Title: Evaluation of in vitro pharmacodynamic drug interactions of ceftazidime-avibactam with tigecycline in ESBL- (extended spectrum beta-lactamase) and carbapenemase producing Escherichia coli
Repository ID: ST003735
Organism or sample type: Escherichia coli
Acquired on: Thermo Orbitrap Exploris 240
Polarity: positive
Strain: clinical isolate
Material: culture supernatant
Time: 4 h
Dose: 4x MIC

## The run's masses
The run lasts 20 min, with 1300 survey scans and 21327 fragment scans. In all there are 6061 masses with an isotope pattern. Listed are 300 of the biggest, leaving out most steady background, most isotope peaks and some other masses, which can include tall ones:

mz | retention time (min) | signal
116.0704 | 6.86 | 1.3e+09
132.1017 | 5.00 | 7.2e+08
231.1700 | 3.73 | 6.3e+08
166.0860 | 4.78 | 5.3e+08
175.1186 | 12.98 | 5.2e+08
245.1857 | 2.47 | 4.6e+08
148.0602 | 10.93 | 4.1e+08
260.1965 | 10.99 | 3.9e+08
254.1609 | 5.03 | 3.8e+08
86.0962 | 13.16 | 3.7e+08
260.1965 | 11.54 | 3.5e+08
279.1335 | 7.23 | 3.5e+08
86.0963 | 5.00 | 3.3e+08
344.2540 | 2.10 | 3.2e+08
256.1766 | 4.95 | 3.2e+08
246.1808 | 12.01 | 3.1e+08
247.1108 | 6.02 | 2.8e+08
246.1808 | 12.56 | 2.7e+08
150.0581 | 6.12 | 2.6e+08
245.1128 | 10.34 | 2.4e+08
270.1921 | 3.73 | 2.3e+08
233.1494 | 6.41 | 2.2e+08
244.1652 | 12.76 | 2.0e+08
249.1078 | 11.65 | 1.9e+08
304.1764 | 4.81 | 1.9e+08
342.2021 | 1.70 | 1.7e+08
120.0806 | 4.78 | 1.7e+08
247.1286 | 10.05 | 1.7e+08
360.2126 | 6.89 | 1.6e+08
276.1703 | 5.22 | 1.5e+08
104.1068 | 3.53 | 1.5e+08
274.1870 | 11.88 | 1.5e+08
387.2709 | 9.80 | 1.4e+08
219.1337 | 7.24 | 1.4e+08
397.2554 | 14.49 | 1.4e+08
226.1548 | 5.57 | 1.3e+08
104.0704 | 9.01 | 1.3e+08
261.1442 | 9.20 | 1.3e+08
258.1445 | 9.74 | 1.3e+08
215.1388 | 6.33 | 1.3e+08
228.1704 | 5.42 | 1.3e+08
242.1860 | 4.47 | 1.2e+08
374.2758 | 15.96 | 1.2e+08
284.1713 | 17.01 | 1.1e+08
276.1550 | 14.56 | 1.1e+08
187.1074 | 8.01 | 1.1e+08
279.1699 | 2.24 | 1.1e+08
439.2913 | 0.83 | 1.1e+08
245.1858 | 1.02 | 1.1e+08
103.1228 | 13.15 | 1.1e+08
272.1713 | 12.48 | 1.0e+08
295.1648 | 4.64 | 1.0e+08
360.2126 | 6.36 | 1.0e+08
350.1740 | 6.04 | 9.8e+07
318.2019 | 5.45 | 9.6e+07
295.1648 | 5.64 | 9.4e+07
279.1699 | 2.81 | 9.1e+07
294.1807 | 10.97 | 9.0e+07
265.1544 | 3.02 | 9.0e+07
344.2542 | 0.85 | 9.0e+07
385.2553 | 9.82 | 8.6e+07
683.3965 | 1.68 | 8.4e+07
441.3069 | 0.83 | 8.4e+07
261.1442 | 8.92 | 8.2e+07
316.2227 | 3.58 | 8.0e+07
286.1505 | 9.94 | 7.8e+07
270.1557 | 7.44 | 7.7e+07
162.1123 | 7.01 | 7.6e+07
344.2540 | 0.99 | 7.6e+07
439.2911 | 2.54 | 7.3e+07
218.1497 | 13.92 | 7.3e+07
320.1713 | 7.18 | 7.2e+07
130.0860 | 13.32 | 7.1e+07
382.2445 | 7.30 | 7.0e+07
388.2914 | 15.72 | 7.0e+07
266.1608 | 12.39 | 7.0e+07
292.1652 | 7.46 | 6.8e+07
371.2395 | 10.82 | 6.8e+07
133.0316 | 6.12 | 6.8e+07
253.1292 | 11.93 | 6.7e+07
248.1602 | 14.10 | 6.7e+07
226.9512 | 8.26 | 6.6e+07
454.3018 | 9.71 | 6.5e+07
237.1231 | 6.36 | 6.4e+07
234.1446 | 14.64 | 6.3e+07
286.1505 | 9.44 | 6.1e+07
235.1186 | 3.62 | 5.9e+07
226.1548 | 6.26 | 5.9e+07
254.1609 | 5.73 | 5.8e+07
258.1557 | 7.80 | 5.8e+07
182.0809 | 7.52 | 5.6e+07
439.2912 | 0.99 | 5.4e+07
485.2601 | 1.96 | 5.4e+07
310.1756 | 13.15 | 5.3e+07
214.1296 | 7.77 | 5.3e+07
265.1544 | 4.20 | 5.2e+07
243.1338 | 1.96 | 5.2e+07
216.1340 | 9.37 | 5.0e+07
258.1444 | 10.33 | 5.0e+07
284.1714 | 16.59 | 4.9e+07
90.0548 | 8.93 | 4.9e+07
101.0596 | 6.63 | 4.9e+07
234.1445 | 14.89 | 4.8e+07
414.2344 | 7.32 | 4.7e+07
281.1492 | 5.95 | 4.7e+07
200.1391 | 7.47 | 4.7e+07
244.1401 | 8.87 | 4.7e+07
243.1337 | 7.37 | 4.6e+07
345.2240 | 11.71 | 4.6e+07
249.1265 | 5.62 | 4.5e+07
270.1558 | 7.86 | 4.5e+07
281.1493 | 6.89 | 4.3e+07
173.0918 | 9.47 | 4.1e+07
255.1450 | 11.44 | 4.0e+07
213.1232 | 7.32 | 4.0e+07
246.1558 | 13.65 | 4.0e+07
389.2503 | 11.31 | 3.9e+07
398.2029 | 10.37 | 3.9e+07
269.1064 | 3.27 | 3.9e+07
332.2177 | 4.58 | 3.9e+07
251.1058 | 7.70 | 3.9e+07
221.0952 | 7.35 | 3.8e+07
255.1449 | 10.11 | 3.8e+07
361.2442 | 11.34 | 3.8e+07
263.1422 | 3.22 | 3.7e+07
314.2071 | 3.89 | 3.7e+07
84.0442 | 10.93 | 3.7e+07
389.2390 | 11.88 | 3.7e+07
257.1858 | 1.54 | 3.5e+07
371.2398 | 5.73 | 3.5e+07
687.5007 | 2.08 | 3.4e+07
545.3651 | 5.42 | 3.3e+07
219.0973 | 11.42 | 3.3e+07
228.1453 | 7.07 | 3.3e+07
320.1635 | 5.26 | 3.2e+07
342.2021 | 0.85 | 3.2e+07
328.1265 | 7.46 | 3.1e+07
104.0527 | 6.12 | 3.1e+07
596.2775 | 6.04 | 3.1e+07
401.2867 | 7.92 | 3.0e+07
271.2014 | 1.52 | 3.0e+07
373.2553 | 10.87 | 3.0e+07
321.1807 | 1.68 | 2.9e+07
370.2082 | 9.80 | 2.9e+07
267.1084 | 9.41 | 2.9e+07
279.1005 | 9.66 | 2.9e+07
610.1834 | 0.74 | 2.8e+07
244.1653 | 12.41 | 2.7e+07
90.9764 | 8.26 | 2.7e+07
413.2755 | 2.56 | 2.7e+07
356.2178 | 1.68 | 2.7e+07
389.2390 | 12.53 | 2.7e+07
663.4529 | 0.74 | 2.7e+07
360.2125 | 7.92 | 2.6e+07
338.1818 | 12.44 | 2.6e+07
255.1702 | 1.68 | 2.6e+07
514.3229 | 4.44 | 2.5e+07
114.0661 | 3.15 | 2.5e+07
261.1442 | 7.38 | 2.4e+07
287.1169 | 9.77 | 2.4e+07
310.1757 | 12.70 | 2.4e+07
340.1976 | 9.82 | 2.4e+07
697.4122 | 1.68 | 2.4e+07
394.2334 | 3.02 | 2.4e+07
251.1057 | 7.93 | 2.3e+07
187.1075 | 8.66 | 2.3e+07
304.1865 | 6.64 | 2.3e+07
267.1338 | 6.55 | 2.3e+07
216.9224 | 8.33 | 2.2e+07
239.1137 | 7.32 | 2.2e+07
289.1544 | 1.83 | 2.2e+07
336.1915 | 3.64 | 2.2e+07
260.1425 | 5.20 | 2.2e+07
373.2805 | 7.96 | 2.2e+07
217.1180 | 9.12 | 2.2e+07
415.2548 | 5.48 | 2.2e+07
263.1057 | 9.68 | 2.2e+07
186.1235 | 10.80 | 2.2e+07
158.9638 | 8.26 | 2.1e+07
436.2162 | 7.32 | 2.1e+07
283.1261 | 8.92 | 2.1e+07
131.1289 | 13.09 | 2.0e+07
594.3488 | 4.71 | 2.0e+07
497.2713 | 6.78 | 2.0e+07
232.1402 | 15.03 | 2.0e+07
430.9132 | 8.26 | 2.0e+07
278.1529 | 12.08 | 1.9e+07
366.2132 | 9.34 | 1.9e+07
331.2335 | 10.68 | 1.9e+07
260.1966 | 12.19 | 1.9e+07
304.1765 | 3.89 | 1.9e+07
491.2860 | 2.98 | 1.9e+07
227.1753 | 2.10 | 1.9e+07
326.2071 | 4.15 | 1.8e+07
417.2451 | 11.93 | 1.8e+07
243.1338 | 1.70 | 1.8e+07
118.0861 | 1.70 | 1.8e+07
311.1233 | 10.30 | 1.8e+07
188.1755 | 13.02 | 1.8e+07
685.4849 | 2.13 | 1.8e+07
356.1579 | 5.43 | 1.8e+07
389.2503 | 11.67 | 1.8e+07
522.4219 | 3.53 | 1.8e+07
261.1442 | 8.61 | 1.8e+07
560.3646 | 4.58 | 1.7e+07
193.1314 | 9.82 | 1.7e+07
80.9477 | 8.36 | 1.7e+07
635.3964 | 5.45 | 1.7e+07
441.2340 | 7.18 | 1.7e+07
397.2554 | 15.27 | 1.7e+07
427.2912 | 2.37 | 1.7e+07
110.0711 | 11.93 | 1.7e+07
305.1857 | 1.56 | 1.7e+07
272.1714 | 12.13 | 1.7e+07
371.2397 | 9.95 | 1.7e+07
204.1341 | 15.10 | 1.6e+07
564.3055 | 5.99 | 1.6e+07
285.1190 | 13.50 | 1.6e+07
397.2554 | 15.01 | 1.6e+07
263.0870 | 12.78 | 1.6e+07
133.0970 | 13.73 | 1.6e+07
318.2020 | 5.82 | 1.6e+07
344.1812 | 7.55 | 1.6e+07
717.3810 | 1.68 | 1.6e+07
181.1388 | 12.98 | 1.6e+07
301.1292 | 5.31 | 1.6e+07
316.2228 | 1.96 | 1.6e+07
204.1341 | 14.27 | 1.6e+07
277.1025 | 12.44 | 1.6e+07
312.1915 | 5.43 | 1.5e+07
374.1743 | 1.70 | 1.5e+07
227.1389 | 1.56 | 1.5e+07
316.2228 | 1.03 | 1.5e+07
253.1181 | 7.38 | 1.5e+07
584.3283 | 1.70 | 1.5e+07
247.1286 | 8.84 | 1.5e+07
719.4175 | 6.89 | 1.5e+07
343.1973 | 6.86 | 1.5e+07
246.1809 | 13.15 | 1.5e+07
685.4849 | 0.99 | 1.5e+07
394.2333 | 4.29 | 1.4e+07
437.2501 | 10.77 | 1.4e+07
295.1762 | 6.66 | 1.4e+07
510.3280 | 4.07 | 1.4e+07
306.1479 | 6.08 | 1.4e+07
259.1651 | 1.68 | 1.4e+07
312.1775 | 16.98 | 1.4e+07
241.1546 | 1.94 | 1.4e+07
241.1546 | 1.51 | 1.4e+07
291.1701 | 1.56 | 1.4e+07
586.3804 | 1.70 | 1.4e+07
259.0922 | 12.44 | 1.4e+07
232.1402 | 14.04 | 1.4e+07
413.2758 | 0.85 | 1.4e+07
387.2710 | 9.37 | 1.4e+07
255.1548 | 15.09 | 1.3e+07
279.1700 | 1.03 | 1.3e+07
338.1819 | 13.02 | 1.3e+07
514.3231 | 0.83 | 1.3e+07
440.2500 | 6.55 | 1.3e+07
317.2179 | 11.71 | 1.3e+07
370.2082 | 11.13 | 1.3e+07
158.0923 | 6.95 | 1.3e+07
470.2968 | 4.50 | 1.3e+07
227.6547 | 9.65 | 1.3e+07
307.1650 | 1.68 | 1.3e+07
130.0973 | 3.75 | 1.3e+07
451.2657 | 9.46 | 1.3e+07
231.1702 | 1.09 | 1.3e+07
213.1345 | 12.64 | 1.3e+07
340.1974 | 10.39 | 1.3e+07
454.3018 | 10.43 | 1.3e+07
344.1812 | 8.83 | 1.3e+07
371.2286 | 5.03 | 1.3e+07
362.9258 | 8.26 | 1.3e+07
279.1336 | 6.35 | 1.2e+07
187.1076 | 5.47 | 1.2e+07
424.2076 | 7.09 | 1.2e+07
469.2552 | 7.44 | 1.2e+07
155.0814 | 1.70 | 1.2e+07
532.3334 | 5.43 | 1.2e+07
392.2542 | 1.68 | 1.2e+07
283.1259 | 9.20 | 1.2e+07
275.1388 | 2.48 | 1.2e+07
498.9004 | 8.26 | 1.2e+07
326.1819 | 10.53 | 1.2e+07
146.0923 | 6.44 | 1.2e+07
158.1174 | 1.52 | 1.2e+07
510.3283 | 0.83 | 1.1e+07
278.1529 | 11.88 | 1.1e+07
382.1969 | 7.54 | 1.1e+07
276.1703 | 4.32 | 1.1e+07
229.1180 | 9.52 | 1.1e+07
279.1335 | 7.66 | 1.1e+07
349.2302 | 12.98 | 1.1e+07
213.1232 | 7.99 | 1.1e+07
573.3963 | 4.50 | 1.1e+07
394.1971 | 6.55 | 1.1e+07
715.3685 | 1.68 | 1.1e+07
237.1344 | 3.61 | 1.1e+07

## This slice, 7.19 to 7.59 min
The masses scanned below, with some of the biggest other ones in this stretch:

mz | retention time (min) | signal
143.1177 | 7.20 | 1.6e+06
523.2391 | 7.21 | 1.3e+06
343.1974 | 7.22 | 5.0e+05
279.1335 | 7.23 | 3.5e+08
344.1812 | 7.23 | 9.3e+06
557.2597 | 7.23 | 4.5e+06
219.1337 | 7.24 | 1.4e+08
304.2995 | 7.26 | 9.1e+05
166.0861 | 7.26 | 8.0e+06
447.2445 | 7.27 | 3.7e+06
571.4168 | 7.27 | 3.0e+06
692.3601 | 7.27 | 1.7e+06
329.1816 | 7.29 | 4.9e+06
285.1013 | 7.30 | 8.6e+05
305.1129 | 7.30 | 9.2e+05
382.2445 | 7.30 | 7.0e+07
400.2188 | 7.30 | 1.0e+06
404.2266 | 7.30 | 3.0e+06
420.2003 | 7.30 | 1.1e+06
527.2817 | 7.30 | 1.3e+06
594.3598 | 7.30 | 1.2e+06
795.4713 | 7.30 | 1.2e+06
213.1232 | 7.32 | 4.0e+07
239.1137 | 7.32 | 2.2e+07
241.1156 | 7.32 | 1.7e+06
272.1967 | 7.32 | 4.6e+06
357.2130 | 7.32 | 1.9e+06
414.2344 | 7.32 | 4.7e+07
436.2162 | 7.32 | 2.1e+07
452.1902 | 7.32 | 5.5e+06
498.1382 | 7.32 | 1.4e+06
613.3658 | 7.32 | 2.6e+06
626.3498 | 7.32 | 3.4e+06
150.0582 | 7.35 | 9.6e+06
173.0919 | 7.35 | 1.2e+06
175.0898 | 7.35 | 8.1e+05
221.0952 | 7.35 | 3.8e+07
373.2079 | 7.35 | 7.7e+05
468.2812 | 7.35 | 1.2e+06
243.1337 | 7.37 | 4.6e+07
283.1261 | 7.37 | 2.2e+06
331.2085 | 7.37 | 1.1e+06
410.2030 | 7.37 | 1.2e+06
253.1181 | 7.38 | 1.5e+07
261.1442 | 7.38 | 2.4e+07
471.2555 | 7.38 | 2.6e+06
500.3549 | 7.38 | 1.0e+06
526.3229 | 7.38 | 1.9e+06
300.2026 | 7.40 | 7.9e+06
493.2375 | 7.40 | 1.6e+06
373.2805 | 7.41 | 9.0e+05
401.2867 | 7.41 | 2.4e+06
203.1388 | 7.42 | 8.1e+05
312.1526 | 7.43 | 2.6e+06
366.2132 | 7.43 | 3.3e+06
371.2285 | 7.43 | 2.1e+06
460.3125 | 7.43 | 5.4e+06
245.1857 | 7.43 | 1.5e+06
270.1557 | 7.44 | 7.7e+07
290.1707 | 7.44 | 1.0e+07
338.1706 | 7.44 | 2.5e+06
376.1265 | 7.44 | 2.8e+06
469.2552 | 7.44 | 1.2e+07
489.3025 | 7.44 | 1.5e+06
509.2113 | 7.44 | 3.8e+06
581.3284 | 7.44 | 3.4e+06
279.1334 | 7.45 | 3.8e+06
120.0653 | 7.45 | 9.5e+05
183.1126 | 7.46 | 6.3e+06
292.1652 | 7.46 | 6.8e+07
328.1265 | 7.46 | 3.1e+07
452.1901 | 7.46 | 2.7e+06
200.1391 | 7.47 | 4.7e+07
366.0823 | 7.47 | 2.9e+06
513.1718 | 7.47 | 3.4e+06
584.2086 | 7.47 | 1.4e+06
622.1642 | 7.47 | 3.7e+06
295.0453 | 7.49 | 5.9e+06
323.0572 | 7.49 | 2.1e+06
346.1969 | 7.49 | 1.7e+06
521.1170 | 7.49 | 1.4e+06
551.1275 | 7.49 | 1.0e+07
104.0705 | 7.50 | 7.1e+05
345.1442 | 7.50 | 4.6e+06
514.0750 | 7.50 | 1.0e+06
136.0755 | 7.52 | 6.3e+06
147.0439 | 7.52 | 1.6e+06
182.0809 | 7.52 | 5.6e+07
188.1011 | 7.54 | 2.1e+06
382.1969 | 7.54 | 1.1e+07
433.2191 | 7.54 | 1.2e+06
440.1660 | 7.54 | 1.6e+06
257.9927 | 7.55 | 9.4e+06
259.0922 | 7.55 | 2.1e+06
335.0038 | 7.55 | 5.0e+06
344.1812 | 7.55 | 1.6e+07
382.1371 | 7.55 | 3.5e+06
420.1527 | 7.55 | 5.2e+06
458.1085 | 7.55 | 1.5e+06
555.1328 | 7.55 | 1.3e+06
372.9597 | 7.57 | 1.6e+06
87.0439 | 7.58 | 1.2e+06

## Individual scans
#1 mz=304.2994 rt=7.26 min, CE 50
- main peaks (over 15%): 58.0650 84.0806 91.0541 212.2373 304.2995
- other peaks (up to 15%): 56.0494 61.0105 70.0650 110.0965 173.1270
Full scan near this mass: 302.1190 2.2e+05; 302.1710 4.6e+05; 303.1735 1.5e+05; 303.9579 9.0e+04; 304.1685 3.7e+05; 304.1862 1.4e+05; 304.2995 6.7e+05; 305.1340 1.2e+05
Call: Composition C21H38N+; not identified further. Confidence 1.00.

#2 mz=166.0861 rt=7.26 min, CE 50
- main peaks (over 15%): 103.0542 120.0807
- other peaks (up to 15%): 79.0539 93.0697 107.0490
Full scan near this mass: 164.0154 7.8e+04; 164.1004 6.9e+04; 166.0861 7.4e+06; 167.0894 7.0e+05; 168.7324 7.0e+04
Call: Phenylalanine, C9H11NO2, [M+H]+, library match (level 2). SMILES c1ccccc1CC(N)C(=O)O

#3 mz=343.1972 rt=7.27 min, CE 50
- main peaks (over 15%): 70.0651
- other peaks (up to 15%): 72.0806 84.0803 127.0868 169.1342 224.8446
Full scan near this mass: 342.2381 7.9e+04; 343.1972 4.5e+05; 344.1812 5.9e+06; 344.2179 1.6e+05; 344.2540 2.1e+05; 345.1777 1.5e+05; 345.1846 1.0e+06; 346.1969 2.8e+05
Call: Likely formula C15H26N4O5 ([M+H]+, ion C15H27N4O5+). Confidence 0.98.

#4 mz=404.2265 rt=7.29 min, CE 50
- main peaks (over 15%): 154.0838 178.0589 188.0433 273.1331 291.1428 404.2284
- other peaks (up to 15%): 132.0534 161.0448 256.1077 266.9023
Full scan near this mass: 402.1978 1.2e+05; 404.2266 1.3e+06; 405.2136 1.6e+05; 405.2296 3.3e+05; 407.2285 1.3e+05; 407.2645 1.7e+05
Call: [M+Na]+ of C18H31N5O4; a weak lead is CCC(C)C(NC(=O)C(Cc1cnc[nH]1)NC(=O)C(N)CC(C)C)C(=O)O or something close to it. Confidence 0.51. Class: Polypeptides.

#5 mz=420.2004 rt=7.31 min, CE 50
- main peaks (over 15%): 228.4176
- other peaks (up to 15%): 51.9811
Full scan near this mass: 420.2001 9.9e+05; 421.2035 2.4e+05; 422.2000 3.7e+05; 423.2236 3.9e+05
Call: Comes out with scan 4, and the two masses fit one molecule, C18H31N5O4, as [M+Na]+ there and [M+K]+ here. The ion is then C18H31KN5O4+.

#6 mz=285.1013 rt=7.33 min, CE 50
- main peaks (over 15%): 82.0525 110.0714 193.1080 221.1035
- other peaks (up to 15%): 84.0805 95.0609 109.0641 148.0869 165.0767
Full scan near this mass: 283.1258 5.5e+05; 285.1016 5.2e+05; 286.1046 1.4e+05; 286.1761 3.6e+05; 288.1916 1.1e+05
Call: Likely formula C11H16N4O3S ([M+H]+, ion C11H17N4O3S+). Confidence 0.94. Class: Carboxylic acids and derivatives.
Ranked candidates for C11H16N4O3S [M+H]+:
C[S+]([O-])CCC1NC(=O)C(Cc2cnc[nH]2)NC1=O (in silico) (14%)
none of these (86%)

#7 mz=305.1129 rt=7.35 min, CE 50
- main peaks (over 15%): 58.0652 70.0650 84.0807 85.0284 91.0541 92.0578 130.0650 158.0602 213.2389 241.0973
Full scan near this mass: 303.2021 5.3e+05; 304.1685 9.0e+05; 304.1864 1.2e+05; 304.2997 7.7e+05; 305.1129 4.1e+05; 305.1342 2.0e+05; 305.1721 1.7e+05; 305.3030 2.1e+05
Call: Likely formula C15H16N2O5 ([M+H]+, ion C15H17N2O5+). Confidence 0.93.

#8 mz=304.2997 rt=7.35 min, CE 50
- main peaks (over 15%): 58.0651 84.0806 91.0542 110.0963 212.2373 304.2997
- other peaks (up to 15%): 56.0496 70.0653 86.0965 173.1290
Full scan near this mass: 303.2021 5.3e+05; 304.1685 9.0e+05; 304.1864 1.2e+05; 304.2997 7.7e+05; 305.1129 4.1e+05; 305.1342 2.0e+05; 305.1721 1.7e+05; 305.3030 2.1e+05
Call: [M]+ of C21H38N: Benzododecinium, CCCCCCCCCCCC[N+](C)(C)Cc1ccccc1, or an isomer much like it. Confidence 0.92. Class: Benzene and substituted derivatives.

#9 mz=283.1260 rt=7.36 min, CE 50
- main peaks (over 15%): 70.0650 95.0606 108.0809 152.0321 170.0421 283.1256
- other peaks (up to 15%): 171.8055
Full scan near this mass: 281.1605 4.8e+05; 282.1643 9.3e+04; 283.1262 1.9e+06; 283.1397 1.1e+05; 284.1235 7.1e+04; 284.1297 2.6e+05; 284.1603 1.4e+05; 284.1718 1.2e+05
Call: Likely formula C11H20N2O5 ([M+Na]+, ion C11H20N2NaO5+). Confidence 0.98. Class: Carboxylic acids and derivatives.

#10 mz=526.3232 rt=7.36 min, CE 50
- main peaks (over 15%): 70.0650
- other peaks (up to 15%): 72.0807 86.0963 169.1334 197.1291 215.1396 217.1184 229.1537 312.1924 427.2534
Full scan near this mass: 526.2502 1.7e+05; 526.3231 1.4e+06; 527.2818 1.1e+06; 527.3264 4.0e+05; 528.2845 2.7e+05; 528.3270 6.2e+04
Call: Likely formula C25H43N5O7 ([M+H]+, ion C25H44N5O7+). Confidence 0.99. Class: Polypeptides.

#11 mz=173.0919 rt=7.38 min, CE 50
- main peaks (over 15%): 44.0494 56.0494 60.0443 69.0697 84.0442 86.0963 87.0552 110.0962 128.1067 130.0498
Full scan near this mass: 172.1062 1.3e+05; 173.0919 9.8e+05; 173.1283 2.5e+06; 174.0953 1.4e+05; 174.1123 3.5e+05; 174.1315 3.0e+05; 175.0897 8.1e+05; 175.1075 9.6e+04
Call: Composition C7H13N2O3+; not identified further. Confidence 0.98.

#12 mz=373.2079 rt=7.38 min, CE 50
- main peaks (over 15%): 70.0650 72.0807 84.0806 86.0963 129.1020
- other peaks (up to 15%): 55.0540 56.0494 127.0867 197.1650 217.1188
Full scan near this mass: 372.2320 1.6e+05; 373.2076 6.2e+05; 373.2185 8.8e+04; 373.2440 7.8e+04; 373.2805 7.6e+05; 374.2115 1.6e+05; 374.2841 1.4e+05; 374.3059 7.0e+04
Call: Likely formula C16H28N4O6 ([M+H]+, ion C16H29N4O6+). Confidence 0.98.

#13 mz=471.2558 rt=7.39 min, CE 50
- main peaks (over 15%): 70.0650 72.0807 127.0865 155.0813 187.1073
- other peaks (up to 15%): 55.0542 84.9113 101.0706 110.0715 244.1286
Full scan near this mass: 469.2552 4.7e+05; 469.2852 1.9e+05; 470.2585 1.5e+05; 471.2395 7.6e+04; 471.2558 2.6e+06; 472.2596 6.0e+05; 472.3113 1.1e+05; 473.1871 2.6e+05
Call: Composition C20H35N6O7+; not identified further. Confidence 0.96.

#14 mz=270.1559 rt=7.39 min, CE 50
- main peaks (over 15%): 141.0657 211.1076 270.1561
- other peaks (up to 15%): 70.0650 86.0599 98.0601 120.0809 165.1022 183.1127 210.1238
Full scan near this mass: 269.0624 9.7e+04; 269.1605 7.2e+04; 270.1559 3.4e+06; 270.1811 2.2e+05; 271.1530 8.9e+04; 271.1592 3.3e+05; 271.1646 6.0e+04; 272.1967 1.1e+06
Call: Likely formula C11H19N5O3 ([M+H]+, ion C11H20N5O3+). Confidence 0.97. Class: Carboxylic acids and derivatives.
Ranked candidates for C11H19N5O3 [M+H]+:
N=C(N)NCCCC1NC(=O)C2CC(O)CN2C1=O (in silico) (20%)
none of these (80%)

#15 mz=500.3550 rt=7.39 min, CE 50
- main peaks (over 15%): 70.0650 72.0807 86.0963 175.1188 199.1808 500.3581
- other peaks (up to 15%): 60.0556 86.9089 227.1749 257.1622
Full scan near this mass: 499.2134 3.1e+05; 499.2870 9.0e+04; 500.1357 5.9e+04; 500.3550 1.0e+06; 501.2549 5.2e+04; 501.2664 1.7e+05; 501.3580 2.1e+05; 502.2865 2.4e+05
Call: Composition C23H46N7O5+; not identified further. Confidence 0.99.

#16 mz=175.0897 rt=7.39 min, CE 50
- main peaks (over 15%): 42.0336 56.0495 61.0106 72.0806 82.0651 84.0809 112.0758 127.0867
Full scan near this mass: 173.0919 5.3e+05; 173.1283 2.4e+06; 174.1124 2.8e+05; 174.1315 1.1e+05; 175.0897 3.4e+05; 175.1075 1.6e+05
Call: Composition C7H15N2OS+; not identified further. Confidence 0.96.

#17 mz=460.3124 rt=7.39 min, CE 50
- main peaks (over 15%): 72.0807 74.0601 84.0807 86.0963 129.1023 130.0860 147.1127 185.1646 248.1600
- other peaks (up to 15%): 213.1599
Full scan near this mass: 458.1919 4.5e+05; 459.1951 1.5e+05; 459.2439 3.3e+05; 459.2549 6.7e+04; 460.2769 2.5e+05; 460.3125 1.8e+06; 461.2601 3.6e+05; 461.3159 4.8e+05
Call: Likely formula C21H41N5O6 ([M+H]+, ion C21H42N5O6+). Confidence 1.00.
Ranked candidates for C21H41N5O6 [M+H]+:
CCC(C)C(NC(=O)C(N)C(C)C)C(=O)NC(C(=O)NC(CCCCN)C(=O)O)C(C)O (in silico) (14%)
none of these (86%)

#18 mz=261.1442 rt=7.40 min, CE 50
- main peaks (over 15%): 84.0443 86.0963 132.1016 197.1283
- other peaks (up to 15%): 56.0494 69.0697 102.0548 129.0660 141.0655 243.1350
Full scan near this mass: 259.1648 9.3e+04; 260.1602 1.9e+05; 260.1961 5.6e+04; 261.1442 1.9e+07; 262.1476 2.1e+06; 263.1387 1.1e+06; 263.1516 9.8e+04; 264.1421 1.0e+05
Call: Elutes with scan 9, and the two masses fit one molecule, C11H20N2O5, as [M+Na]+ there and [M+H]+ here. That would make the ion C11H21N2O5+.
Ranked candidates for C11H20N2O5 [M+H]+:
glutamylisoleucine, CCC(C)C(NC(=O)C(N)CCC(=O)O)C(=O)O (43%)
Glu-Leu, CC(C)CC(NC(=O)C(N)CCC(=O)O)C(=O)O (3%)
gamma-Glu-Ile, CCC(C)C(NC(=O)CCC(N)C(=O)O)C(=O)O (3%)
none of these (51%)

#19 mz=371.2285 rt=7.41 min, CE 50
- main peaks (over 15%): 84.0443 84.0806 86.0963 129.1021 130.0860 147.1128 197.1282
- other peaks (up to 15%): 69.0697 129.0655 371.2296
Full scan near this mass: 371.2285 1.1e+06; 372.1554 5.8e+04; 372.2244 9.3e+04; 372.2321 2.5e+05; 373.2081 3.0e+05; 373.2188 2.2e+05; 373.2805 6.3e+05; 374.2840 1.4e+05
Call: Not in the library, but it fragments like PyroGlu-Pro-Lys (NCCCCC(NC(=O)C1CCCN1C(=O)C1CCC(=O)N1)C(=O)O) offset by +16.0313 = +CH4. That gives C17H30N4O5 ([M+H]+). The link is tentative.

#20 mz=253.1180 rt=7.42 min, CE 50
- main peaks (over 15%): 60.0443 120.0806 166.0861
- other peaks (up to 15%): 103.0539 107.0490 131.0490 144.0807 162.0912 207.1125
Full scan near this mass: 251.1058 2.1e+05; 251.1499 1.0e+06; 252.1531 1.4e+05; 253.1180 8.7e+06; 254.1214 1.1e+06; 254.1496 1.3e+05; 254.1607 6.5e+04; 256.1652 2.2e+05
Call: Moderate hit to Ser-phe, C(=O)(O)C(Cc1ccccc1)NC(=O)C(N)CO; C12H16N2O4 as [M+H]+. The formula is firmer than the structure.

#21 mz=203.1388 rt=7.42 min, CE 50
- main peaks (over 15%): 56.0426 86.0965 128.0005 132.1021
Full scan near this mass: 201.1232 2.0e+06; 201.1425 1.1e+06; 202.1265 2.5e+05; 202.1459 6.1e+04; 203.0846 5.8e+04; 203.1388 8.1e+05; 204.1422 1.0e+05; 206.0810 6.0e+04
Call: Likely formula C9H18N2O3 ([M+H]+, ion C9H19N2O3+). Confidence 0.81. Class: Carboxylic acids and derivatives.

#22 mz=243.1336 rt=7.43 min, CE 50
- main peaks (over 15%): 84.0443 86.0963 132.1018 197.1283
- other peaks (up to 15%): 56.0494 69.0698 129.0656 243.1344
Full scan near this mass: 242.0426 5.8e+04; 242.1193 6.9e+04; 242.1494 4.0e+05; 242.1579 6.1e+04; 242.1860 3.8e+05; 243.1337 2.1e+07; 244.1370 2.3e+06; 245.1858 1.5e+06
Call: Level 3: related to the [M+H]+ ion of Pyroglutamylvaline, CC(C)C(NC(=O)C1CCC(=O)N1)C(=O)O, with +CH2 (+14.0157 Da). Likely C11H18N2O4, observed as [M+H]+. Reads as one more CH2 (methylated form or homolog). The link is tentative.

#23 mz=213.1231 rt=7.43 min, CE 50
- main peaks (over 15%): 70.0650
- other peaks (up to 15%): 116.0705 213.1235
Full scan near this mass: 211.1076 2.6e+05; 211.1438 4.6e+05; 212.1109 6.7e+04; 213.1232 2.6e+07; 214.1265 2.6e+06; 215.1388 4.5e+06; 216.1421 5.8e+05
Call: [M+H]+ of C10H16N2O3; a weak lead is Pro-Pro, O=C(O)C1CCCN1C(=O)C1CCCN1 or something close to it. Confidence 0.60.

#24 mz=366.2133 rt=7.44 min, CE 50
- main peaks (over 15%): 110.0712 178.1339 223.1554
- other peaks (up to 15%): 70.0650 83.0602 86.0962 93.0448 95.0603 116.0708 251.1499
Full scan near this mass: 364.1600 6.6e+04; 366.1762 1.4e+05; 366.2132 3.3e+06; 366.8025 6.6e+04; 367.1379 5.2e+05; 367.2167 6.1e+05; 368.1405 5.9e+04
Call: Likely formula C17H27N5O4 ([M+H]+, ion C17H28N5O4+). Confidence 0.99.
Ranked candidates for C17H27N5O4 [M+H]+:
CC(C)CC(NC(=O)C(N)Cc1cnc[nH]1)C(=O)N1CCCC1C(=O)O (44%)
CCC(C)C(NC(=O)C(N)Cc1cnc[nH]1)C(=O)N1CCCC1C(=O)O (16%)
none of these (40%)

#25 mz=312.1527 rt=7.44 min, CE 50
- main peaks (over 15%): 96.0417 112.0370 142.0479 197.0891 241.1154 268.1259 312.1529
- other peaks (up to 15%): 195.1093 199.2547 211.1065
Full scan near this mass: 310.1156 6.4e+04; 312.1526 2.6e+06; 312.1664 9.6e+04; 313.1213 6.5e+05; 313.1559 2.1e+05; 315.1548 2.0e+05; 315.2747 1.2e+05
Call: Likely formula C12H23N3O5 ([M+Na]+, ion C12H23N3NaO5+). Confidence 0.98.
Ranked candidates for C12H23N3O5 [M+Na]+:
Thr-Val-Ala, CC(NC(=O)C(NC(=O)C(N)C(C)O)C(C)C)C(=O)O (45%)
none of these (55%)

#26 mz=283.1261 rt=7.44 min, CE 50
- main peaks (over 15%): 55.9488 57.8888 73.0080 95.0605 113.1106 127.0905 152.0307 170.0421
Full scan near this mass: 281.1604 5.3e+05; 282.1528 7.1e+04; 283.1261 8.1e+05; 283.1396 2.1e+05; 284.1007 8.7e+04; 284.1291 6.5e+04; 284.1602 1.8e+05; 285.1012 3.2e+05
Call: Likely formula C11H20N2O5 ([M+Na]+, ion C11H20N2NaO5+). Confidence 0.93. Class: Carboxylic acids and derivatives. A better scan would help confirm this.

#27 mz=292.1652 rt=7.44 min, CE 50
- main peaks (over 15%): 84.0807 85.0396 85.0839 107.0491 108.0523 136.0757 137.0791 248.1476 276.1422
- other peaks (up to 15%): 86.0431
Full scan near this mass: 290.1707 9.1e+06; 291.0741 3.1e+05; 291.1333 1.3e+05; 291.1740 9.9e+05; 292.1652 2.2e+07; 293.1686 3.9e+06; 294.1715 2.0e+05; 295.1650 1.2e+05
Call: Best ion formula, uncertain: C15H22N3O3+. Confidence 0.68.
Ranked candidates for C15H21N3O3 [M+H]+:
NCCCCC1NC(=O)C(Cc2ccc(O)cc2)NC1=O (in silico) (10%)
none of these (90%)

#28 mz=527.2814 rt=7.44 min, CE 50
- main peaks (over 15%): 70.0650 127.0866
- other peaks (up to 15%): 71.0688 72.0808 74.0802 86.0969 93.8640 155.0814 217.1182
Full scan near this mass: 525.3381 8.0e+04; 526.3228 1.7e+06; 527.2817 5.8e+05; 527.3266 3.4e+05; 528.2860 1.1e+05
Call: Best ion formula, uncertain: C23H39N6O8+. Confidence 0.70.

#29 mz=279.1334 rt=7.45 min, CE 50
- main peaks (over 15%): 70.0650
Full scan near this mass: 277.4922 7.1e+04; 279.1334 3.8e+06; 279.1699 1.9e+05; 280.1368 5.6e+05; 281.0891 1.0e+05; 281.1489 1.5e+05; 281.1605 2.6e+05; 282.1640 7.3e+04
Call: Best ion formula, uncertain: C14H19N2O4+. Confidence 0.82.
Ranked candidates for C14H18N2O4 [M+H]+:
prolyltyrosine, O=C(O)C(Cc1ccc(O)cc1)NC(=O)C1CCCN1 (44%)
none of these (56%)

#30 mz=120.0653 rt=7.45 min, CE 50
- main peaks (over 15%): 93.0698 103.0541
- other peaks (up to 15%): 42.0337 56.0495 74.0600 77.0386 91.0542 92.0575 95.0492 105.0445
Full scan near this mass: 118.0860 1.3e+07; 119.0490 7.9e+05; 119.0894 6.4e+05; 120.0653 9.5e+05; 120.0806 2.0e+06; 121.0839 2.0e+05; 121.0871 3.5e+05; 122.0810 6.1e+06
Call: Composition C4H10NO3+; not identified further. The spectrum may be mixed.

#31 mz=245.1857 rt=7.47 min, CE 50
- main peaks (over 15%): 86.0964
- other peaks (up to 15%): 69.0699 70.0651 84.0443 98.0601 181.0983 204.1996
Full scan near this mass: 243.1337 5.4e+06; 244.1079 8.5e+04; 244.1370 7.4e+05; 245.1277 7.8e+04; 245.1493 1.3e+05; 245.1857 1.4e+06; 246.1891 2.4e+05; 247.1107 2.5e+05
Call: [M+H]+ of C12H24N2O3; a weak lead is H-Leu-Ile-OH, CCC(C)C(NC(=O)C(N)CC(C)C)C(=O)O or something close to it. Confidence 0.58.

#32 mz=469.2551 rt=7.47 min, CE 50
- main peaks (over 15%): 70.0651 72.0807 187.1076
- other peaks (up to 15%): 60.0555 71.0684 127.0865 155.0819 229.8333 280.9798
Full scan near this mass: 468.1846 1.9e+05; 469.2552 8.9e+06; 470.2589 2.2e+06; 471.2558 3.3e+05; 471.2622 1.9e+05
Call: [M+H]+ of C24H32N6O4; a weak lead is Arg-Phe-Phe, NC(N)=NCCCC(N)C(=O)NC(Cc1ccccc1)C(=O)NC(Cc1ccccc1)C(=O)O or something close to it. A better scan would help confirm this. Confidence 0.52.
Ranked candidates for C24H32N6O4 [M+H]+:
Arg-Phe-Phe, NC(N)=NCCCC(N)C(=O)NC(Cc1ccccc1)C(=O)NC(Cc1ccccc1)C(=O)O (36%)
Phe-Arg-Phe, NC(N)=NCCCC(NC(=O)C(N)Cc1ccccc1)C(=O)NC(Cc1ccccc1)C(=O)O (5%)
none of these (59%)

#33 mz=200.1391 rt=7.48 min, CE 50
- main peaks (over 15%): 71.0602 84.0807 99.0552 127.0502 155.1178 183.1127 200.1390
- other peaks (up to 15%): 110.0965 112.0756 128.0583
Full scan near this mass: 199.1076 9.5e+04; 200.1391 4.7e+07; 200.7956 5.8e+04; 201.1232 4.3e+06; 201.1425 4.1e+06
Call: Composition C9H18N3O2+; not identified further. Confidence 0.99. Class: Carboxylic acids and derivatives.
Ranked candidates for C9H17N3O2 [M+H]+:
3-(4-aminobutyl)-6-methylpiperazine-2,5-dione, CC1NC(=O)C(CCCCN)NC1=O (27%)
none of these (73%)

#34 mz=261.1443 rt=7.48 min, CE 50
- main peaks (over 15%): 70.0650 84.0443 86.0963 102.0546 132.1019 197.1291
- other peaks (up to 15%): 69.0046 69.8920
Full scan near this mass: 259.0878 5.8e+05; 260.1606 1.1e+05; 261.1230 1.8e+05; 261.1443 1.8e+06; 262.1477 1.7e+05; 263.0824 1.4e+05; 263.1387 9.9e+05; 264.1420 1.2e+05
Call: Appears at about the same time as scan 9, and together they fit one molecule, C11H20N2O5, as [M+Na]+ there and [M+H]+ here. Neutral losses: CH2O2 + H2O to 197.1291, C5H7NO3 to 132.1019. [M+H]+ of C11H20N2O5; a weak lead is Glu-Leu, CC(C)CC(NC(=O)C(N)CCC(=O)O)C(=O)O or something close to it. Confidence 0.52.
Ranked candidates for C11H20N2O5 [M+H]+:
Glu-Leu, CC(C)CC(NC(=O)C(N)CCC(=O)O)C(=O)O (44%)
glutamylisoleucine, CCC(C)C(NC(=O)C(N)CCC(=O)O)C(=O)O (4%)
none of these (52%)

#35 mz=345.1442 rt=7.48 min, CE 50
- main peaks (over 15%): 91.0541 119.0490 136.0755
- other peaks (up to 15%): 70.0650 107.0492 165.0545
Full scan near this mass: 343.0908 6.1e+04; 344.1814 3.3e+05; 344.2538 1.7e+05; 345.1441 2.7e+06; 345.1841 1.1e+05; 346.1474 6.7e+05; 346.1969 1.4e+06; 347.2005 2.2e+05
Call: Neutral formula C18H20N2O5 ([M+H]+); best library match Tyr-Tyr, SMILES NC(Cc1ccc(O)cc1)C(=O)NC(Cc1ccc(O)cc1)C(=O)O.

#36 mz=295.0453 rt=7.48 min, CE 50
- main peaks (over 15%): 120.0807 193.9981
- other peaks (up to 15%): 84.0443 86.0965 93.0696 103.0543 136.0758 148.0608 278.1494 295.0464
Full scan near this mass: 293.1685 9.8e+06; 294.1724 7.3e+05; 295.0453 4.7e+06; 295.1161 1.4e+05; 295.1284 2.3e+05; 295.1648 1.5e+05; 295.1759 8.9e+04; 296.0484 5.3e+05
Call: Fragments with one fitting formula: 103.0543 C8H7+. No formula scored well. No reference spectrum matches.

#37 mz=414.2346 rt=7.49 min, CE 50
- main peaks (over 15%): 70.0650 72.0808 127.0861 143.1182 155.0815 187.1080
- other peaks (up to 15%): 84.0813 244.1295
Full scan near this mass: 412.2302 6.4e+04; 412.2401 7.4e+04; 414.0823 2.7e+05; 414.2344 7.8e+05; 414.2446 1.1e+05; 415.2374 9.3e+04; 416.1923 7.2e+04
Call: [M+H]+ of C18H31N5O6; a weak lead is CC(N)C(=O)NC(C(=O)NCC(=O)N1CCCC1C(=O)NC(C)C(=O)O)C(C)C or something close to it. Confidence 0.51.
Ranked candidates for C18H31N5O6 [M+H]+:
CC(N)C(=O)NC(C(=O)NCC(=O)N1CCCC1C(=O)NC(C)C(=O)O)C(C)C (39%)
CC(NC(=O)C1CCCN1C(=O)CNC(=O)C(C)NC(=O)C(N)C(C)C)C(=O)O (in silico) (3%)
none of these (58%)

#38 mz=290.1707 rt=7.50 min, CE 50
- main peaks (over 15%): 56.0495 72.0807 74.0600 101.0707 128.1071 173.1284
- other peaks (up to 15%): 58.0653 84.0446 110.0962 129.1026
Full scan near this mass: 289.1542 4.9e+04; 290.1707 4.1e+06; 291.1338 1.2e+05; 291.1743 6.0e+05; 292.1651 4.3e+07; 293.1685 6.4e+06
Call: Comes out with scan 25, and together they fit one molecule, C12H23N3O5, as [M+Na]+ there and [M+H]+ here. [M+H]+ of C12H23N3O5; a weak lead is Thr-Val-Ala, CC(NC(=O)C(NC(=O)C(N)C(C)O)C(C)C)C(=O)O or something close to it. Confidence 0.61.

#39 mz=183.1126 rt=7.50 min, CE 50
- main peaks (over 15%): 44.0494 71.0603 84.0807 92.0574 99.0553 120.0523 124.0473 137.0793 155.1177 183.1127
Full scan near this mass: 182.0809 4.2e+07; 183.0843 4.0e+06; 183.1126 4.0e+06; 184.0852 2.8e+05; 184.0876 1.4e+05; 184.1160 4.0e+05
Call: Comes out with scan 33, which has this ion among its fragments, so it may be a piece broken off in the ion source. Without that clue: Composition C9H15N2O2+; not identified further. Confidence 0.94.

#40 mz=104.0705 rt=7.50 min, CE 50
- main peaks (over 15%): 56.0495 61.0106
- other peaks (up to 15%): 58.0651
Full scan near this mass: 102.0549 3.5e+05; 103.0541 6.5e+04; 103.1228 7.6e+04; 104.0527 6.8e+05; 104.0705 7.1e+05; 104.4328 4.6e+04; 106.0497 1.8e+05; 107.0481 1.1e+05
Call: Likely formula C4H9NO2 ([M+H]+, ion C4H10NO2+). Much of the strong signal is not assigned to this ion. The spectrum may be mixed.

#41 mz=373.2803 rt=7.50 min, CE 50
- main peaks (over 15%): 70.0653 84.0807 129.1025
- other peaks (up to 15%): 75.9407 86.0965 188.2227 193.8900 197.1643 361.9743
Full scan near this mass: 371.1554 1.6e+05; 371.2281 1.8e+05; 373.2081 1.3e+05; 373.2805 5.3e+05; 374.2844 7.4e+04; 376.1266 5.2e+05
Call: [M+H]+ of C18H36N4O4; a weak lead is Leu-Lys-Leu, CC(C)CC(N)C(=O)NC(CCCCN)C(=O)NC(CC(C)C)C(=O)O or something close to it. Confidence 0.52. Class: Polypeptides.

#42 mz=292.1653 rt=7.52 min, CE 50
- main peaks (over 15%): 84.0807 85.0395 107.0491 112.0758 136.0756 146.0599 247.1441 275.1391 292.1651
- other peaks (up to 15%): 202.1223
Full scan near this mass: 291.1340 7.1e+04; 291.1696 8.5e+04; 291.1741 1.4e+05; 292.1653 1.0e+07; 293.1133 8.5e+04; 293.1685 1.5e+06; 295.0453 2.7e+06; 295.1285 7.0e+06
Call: Composition C15H22N3O3+; not identified further. Confidence 0.99.

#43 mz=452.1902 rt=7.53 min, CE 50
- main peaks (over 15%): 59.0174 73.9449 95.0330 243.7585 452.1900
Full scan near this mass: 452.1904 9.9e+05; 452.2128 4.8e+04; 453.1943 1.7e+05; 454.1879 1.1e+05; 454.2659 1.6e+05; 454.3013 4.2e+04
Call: Composition C18H31KN5O6+; not identified further. This ion alone may not settle the call.

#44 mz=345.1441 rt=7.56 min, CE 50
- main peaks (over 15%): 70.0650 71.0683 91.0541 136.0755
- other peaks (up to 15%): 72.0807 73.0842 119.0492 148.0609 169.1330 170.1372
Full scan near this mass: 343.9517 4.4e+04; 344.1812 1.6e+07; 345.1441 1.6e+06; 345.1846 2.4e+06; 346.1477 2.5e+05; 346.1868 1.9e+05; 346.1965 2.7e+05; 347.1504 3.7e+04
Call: Likely Tyr-Tyr, NC(Cc1ccc(O)cc1)C(=O)NC(Cc1ccc(O)cc1)C(=O)O or a close isomer (C18H20N2O5, [M+H]+). Confidence 0.77. The spectrum may be mixed.

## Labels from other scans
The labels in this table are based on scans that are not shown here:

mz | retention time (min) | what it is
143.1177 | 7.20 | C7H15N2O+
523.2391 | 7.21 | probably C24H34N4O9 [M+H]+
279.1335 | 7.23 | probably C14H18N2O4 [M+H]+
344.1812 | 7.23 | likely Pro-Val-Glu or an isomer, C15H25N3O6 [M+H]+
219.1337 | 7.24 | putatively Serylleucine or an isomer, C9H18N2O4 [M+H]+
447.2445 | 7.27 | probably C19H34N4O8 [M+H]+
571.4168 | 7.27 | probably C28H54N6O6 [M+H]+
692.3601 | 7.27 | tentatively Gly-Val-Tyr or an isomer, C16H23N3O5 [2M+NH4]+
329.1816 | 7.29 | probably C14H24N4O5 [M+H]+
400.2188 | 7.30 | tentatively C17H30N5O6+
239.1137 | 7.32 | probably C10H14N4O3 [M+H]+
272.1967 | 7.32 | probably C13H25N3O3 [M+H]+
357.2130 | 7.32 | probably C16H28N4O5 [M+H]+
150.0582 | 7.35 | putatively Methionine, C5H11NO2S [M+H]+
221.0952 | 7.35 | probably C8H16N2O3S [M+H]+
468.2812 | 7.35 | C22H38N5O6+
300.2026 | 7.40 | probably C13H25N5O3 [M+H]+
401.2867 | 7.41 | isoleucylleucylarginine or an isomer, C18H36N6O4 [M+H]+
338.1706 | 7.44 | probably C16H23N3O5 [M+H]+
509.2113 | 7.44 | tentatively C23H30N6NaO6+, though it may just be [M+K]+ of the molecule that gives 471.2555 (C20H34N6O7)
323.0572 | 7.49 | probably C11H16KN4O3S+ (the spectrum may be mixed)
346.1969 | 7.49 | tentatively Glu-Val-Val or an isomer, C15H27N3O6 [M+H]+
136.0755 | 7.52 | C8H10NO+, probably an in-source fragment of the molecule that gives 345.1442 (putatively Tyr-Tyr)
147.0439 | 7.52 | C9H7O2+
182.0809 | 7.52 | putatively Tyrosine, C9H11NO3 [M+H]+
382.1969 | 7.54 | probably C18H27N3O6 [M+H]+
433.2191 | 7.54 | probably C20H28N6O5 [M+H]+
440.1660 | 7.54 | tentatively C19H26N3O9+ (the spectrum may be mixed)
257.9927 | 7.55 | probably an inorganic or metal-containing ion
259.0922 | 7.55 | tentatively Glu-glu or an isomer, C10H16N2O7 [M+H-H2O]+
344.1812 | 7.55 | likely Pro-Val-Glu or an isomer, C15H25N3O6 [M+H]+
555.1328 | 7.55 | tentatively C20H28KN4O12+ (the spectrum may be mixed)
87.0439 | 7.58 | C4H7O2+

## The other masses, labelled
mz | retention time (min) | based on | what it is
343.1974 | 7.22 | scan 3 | probably C15H26N4O5 [M+H]+
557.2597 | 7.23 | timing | probably [2M+H]+ of the molecule that gives 279.1335 (C14H18N2O4)
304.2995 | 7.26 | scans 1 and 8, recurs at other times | Benzododecinium or an isomer, C21H38N [M]+, usually a lab contaminant (perhaps background, or a peak's tail)
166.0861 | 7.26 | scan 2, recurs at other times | putatively Phenylalanine, C9H11NO2 [M+H]+ (perhaps background, or a peak's tail)
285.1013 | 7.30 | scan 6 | probably C11H16N4O3S [M+H]+
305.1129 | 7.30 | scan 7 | probably C15H16N2O5 [M+H]+
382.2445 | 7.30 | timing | probably [M+H]+ of the molecule that gives 404.2266 (C18H31N5O4)
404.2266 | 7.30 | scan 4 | tentatively CCC(C)C(NC(=O)C(Cc1cnc[nH]1)NC(=O)C(N)CC(C)C)C(=O)O or an isomer, C18H31N5O4 [M+Na]+
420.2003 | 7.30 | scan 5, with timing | probably [M+K]+ of the molecule that gives 404.2266 (C18H31N5O4)
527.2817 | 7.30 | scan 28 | tentatively C23H39N6O8+
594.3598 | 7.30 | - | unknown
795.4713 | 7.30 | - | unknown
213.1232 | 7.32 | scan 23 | tentatively Pro-Pro or an isomer, C10H16N2O3 [M+H]+
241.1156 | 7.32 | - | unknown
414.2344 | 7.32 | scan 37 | tentatively CC(N)C(=O)NC(C(=O)NCC(=O)N1CCCC1C(=O)NC(C)C(=O)O)C(C)C or an isomer, C18H31N5O6 [M+H]+
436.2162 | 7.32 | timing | probably [M+Na]+ of the molecule that gives 414.2344 (C18H31N5O6)
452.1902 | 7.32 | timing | probably [M+K]+ of the molecule that gives 414.2344 (C18H31N5O6)
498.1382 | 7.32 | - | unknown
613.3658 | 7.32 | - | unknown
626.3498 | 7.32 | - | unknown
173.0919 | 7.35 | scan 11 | C7H13N2O3+
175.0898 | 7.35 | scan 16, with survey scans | probably an isotope peak of 173.0919, and not the ion that its scan alone suggests
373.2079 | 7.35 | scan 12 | probably C16H28N4O6 [M+H]+
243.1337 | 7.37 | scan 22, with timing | probably [M+H-H2O]+ of the molecule that gives 261.1442 (tentatively Glu-Leu or an isomer)
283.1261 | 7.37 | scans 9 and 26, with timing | probably [M+Na]+ of the molecule that gives 261.1442 (tentatively Glu-Leu or an isomer)
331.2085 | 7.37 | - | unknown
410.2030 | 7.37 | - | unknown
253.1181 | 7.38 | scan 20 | tentatively Ser-phe or an isomer, C12H16N2O4 [M+H]+
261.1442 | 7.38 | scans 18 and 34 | tentatively Glu-Leu or an isomer, C11H20N2O5 [M+H]+
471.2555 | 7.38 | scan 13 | C20H35N6O7+, which with 493.2375 fits [M+H]+ of C20H34N6O7
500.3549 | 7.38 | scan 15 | C23H46N7O5+
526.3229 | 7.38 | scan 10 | probably C25H43N5O7 [M+H]+
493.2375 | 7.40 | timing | probably [M+Na]+ of the molecule that gives 471.2555 (C20H34N6O7)
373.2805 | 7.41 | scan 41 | tentatively Leu-Lys-Leu or an isomer, C18H36N4O4 [M+H]+
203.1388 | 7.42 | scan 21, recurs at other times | probably C9H18N2O3 [M+H]+ (perhaps background, or a peak's tail)
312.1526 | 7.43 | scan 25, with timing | probably [M+Na]+ of the molecule that gives 290.1707 (tentatively Thr-Val-Ala or an isomer)
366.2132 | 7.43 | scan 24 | probably C17H27N5O4 [M+H]+
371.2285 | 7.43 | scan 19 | probably C17H30N4O5 [M+H]+
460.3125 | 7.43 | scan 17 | probably C21H41N5O6 [M+H]+
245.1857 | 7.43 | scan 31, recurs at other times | tentatively H-Leu-Ile-OH or an isomer, C12H24N2O3 [M+H]+ (perhaps background, or a peak's tail)
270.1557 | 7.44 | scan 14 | probably C11H19N5O3 [M+H]+
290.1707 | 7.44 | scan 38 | tentatively Thr-Val-Ala or an isomer, C12H23N3O5 [M+H]+
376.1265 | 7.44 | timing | probably [M+K]+ of the molecule that gives 338.1706 (C16H23N3O5)
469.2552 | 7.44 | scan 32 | tentatively Arg-Phe-Phe or an isomer, C24H32N6O4 [M+H]+
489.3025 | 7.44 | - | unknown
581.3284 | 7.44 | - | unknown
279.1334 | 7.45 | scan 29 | tentatively C14H19N2O4+
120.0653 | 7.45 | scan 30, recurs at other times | probably C4H10NO3+ (the spectrum may be mixed) (perhaps background, or a peak's tail)
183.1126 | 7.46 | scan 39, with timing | C9H15N2O2+, probably an in-source fragment of the molecule that gives 200.1391 (C9H18N3O2+)
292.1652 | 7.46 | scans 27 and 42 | tentatively C15H22N3O3+
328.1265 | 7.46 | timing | probably [M+K]+ of the molecule that gives 290.1707 (tentatively Thr-Val-Ala or an isomer)
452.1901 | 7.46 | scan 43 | probably C18H31KN5O6+
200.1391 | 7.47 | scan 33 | C9H18N3O2+
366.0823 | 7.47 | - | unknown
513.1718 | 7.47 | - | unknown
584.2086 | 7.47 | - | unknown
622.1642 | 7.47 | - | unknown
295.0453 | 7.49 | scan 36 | unknown
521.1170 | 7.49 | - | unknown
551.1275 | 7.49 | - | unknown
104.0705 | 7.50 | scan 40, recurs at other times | probably C4H9NO2 [M+H]+ (the spectrum may be mixed) (perhaps background, or a peak's tail)
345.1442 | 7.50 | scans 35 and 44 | putatively Tyr-Tyr, C18H20N2O5 [M+H]+
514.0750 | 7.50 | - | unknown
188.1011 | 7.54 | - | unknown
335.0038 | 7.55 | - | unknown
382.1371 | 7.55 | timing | probably [M+K]+ of the molecule that gives 344.1812 (likely Pro-Val-Glu or an isomer)
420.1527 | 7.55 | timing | probably [M+K]+ of the molecule that gives 382.1969 (C18H27N3O6)
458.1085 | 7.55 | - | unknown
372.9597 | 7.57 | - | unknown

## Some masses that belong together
- At 7.23 min, 2 masses probably come from one molecule, C14H18N2O4: 279.1335 [M+H]+ and 557.2597 [2M+H]+.
- At 7.30 min, 3 masses probably come from one molecule, tentatively CCC(C)C(NC(=O)C(Cc1cnc[nH]1)NC(=O)C(N)CC(C)C)C(=O)O or an isomer (C18H31N5O4): 404.2266 [M+Na]+, 382.2445 [M+H]+ and 420.2003 [M+K]+.
- At 7.32 min, 3 masses probably come from one molecule, tentatively CC(N)C(=O)NC(C(=O)NCC(=O)N1CCCC1C(=O)NC(C)C(=O)O)C(C)C or an isomer (C18H31N5O6): 414.2344 [M+H]+, 436.2162 [M+Na]+ and 452.1902 [M+K]+.
- At 7.38 min, 3 masses probably come from one molecule, tentatively Glu-Leu or an isomer (C11H20N2O5): 261.1442 [M+H]+, 283.1261 [M+Na]+ and 243.1337 [M+H-H2O]+.
- At 7.38 min, 2 masses probably come from one molecule, C20H34N6O7: 471.2555 [M+H]+ and 493.2375 [M+Na]+.
- At 7.44 min, 3 masses probably come from one molecule, tentatively Thr-Val-Ala or an isomer (C12H23N3O5): 290.1707 [M+H]+, 312.1526 [M+Na]+ and 328.1265 [M+K]+.
- At 7.44 min, 2 masses probably come from one molecule, C16H23N3O5: 338.1706 [M+H]+ and 376.1265 [M+K]+.
- At 7.50 min, 2 masses probably come from one molecule, putatively Tyr-Tyr (C18H20N2O5): 345.1442 [M+H]+ and 136.0755 fragment.
- At 7.54 min, 2 masses probably come from one molecule, C18H27N3O6: 382.1969 [M+H]+ and 420.1527 [M+K]+.
- At 7.55 min, 2 masses probably come from one molecule, likely Pro-Val-Glu or an isomer (C15H25N3O6): 344.1812 [M+H]+ and 382.1371 [M+K]+.